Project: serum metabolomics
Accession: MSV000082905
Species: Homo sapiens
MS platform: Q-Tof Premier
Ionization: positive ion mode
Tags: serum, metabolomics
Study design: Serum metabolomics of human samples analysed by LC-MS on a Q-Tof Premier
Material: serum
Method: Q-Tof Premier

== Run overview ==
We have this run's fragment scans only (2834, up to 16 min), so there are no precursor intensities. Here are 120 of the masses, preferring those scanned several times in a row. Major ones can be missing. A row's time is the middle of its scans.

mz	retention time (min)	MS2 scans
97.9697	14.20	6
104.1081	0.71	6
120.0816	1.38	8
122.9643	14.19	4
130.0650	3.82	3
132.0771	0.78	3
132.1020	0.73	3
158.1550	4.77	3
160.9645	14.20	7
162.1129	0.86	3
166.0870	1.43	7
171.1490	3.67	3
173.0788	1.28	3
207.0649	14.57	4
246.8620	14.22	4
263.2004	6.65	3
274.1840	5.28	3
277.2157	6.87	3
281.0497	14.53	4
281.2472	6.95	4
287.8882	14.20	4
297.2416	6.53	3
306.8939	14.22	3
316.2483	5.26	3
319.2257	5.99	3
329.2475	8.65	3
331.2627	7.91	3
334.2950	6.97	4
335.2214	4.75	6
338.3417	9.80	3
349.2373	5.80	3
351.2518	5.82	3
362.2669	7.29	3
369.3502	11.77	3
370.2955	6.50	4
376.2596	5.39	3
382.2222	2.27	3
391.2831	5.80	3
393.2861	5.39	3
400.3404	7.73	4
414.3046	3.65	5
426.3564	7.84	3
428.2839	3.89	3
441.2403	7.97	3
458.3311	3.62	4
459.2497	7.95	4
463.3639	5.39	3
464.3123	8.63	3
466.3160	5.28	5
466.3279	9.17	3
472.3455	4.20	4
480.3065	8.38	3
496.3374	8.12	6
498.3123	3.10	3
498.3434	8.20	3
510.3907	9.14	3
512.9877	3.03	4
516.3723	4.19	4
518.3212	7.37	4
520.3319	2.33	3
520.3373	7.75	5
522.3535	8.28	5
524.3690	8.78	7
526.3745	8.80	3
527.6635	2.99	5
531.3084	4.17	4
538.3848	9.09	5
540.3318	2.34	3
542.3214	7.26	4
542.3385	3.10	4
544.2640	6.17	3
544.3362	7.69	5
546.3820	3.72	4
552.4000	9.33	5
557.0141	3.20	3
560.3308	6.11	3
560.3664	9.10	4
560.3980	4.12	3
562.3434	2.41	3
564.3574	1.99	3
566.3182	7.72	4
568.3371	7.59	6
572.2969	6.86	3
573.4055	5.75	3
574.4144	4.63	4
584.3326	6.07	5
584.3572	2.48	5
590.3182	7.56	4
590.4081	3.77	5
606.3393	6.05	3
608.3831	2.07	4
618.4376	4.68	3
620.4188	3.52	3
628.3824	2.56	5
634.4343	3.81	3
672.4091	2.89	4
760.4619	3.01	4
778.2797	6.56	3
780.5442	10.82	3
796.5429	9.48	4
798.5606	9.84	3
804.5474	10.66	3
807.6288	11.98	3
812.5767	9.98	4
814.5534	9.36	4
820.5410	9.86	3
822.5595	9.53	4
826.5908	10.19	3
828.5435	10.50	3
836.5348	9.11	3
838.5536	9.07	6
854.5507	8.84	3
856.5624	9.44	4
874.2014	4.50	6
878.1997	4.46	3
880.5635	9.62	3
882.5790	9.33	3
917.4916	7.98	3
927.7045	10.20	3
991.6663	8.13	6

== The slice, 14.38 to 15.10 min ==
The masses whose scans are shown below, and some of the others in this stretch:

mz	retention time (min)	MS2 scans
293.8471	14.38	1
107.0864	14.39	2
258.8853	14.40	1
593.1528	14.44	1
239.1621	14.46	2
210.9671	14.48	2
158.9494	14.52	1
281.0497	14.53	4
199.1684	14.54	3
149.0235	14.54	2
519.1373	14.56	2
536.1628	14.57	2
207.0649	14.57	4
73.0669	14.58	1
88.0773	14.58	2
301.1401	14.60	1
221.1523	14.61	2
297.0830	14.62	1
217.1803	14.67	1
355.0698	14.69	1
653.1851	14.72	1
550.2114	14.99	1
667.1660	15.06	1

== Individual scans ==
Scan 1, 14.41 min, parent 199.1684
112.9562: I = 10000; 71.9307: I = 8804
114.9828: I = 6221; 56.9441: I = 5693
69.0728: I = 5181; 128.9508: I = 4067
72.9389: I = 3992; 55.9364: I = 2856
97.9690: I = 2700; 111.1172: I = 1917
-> Tentative composition C12H23O2+. Some main peaks are unassigned, so the spectrum may be mixed.

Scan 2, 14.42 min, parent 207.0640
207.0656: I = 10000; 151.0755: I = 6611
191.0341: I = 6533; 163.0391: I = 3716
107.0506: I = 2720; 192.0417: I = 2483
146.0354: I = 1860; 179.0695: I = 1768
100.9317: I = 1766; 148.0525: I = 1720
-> Likely formula C11H10O4 ([M+H]+, ion C11H11O4+). Confidence 0.99.
Peaks:
  m/z 107.0506 C7H7O+
  m/z 151.0755 C9H11O2+
  m/z 163.0391 C9H7O3+
  m/z 191.0341 C10H7O4+
  m/z 207.0656 precursor
Ranked candidates for C11H10O4 [M+H]+:
  0.44 Scoparone, COc1cc2ccc(=O)oc2cc1OC
  0.56 other

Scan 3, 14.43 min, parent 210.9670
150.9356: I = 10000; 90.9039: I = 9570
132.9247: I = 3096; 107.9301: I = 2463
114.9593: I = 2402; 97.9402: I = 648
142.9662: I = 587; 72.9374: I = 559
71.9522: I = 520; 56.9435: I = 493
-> Reads as inorganic or metal-containing ion. Confidence 0.80.

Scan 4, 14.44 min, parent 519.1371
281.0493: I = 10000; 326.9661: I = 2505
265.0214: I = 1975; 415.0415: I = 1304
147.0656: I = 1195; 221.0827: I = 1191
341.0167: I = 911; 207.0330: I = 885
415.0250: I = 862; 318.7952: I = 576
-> Reads as siloxane background ion. Confidence 0.95.

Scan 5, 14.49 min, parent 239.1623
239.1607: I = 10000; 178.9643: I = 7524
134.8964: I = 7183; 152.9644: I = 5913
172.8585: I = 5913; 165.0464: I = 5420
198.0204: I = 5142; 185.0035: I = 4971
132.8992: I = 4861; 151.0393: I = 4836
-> Unassigned.

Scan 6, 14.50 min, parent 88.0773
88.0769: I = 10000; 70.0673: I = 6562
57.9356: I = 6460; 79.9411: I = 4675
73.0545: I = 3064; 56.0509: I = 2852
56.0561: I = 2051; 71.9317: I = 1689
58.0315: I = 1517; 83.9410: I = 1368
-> Losses from the precursor: H2O to 70.0673, CH4O to 56.0509. By mass alone: 56.0509 C3H6N+.

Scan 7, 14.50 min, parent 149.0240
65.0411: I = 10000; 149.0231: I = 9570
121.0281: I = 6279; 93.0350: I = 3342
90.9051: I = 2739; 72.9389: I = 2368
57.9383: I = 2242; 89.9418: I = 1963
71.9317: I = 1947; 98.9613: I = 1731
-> Tentative composition C8H5O3+. Some main peaks are unassigned, so the spectrum may be mixed.

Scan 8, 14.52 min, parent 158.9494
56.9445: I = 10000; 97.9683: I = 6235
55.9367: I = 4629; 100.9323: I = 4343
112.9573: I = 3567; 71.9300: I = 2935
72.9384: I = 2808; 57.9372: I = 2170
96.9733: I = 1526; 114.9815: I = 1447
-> Reads as inorganic or metal-containing ion. Confidence 0.80.

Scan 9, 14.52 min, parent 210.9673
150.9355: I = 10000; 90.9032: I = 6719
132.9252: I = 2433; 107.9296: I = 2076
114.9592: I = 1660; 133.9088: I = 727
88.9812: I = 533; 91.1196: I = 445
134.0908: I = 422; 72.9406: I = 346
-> Reads as inorganic or metal-containing ion. Confidence 0.80.

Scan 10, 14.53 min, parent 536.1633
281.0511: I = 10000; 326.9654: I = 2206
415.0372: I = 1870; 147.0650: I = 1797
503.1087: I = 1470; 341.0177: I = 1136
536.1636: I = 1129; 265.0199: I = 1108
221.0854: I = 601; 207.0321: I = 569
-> Reads as siloxane background ion. Confidence 0.95.

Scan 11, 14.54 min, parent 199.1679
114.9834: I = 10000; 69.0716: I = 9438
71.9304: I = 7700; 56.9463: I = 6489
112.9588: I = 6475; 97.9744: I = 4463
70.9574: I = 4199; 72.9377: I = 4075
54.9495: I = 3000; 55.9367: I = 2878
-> Tentative composition C12H23O2+. Some main peaks are unassigned, so the spectrum may be mixed.

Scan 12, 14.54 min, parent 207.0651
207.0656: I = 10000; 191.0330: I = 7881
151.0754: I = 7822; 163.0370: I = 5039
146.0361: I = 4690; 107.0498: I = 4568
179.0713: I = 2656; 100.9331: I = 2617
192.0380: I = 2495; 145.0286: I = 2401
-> Losses from the precursor: CO to 179.0713.

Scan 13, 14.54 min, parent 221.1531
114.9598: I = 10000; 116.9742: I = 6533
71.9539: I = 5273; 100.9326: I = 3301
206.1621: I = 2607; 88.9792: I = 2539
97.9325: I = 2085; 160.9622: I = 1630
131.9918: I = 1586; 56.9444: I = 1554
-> Tentative composition C14H21O2+. The call may need more than this one scan. Some main peaks are unassigned, so the spectrum may be mixed.

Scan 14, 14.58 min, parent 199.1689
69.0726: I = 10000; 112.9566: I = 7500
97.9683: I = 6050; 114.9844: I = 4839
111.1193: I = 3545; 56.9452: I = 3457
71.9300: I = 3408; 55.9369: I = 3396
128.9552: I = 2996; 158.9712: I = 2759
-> Tentative composition C12H23O2+. Some main peaks are unassigned, so the spectrum may be mixed.

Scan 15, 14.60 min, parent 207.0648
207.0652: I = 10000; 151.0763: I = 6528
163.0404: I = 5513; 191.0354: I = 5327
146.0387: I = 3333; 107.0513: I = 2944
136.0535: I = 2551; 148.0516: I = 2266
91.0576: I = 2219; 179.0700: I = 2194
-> Likely formula C11H10O4 ([M+H]+, ion C11H11O4+). Confidence 0.98.
Peaks:
  m/z 151.0763 C9H11O2+
  m/z 163.0404 C9H7O3+
  m/z 179.0700 C10H11O3+
  m/z 191.0354 C10H7O4+
  m/z 207.0652 precursor
Ranked candidates for C11H10O4 [M+H]+:
  0.44 Scoparone, COc1cc2ccc(=O)oc2cc1OC
  0.56 other

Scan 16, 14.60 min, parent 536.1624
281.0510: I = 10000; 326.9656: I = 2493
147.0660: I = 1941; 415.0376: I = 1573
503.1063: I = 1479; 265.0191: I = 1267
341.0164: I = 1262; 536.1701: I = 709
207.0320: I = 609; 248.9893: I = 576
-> Reads as siloxane background ion. Confidence 0.95.

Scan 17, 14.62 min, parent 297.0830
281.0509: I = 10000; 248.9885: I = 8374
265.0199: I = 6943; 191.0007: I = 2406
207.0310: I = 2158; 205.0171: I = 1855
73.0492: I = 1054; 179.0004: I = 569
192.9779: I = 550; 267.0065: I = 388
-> Reads as siloxane background ion. Confidence 0.95.

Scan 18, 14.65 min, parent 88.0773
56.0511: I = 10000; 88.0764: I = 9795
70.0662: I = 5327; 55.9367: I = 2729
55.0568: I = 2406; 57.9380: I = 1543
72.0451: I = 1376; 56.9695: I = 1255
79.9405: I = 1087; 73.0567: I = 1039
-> Losses from the precursor: H2O to 70.0662, CH4O to 56.0511. By mass alone: 72.0451 C3H6NO+, 70.0662 C4H8N+, 56.0511 C3H6N+. Possible markers: 70.0662 (proline immonium).

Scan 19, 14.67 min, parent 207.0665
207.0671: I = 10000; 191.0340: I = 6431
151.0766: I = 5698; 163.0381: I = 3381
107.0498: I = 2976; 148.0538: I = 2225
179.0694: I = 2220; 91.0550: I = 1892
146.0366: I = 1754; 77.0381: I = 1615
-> Likely formula C11H10O4 ([M+H]+, ion C11H11O4+). Confidence 0.97.
Peaks:
  m/z 77.0381 C6H5+
  m/z 91.0550 C7H7+
  m/z 107.0498 C7H7O+
  m/z 151.0766 C9H11O2+
  m/z 191.0340 C10H7O4+
  m/z 207.0671 precursor
Ranked candidates for C11H10O4 [M+H]+:
  0.43 Scoparone, COc1cc2ccc(=O)oc2cc1OC
  0.57 other

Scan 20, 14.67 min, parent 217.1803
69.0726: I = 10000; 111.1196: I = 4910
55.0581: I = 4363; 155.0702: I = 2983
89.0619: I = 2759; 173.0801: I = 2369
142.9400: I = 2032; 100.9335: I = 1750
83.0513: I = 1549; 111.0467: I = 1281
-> Tentative composition C12H25O3+. Some main peaks are unassigned, so the spectrum may be mixed.

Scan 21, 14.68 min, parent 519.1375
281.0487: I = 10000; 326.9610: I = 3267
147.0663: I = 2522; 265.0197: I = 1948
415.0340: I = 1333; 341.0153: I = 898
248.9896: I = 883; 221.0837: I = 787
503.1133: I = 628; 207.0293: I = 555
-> Reads as siloxane background ion. Confidence 0.95.

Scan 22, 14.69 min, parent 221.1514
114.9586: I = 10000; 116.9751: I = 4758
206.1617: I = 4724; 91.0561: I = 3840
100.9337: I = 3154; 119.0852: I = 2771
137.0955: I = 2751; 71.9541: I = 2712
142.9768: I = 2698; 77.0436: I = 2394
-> Unknown.

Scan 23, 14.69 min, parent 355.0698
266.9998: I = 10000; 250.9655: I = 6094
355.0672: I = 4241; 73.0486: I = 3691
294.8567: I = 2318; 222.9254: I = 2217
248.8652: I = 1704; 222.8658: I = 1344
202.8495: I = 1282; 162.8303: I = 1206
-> Reads as siloxane background ion. A better scan would help confirm this. Confidence 0.93.

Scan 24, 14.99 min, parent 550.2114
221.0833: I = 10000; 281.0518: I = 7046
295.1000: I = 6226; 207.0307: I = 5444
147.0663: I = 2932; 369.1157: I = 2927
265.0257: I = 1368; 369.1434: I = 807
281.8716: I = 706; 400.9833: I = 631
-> Reads as siloxane background ion. Confidence 0.95.

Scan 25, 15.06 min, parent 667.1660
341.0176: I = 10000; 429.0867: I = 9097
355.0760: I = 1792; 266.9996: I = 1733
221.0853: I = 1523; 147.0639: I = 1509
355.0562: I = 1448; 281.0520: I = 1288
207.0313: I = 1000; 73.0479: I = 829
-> Reads as siloxane background ion. Confidence 0.95.

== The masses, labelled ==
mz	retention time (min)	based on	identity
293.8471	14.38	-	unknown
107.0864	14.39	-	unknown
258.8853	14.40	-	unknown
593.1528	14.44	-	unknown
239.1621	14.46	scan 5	unknown
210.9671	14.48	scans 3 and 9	probably an inorganic or metal-containing ion
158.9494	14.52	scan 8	probably an inorganic or metal-containing ion
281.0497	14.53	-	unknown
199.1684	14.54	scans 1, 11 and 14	tentatively C12H23O2+ (the spectrum may be mixed)
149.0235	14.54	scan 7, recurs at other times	tentatively C8H5O3+ (the spectrum may be mixed) (perhaps background, or a peak's tail)
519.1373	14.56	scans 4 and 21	probably a siloxane background ion
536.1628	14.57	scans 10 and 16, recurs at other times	probably a siloxane background ion (perhaps background, or a peak's tail)
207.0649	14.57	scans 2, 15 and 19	probably C11H10O4 [M+H]+
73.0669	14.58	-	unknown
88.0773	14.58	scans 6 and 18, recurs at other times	unknown (perhaps background, or a peak's tail)
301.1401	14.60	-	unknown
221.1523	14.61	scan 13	tentatively C14H21O2+ (the spectrum may be mixed)
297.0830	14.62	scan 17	probably a siloxane background ion
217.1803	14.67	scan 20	tentatively C12H25O3+ (the spectrum may be mixed)
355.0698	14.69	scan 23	probably a siloxane background ion
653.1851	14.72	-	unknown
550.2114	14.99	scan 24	probably a siloxane background ion
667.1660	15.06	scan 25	probably a siloxane background ion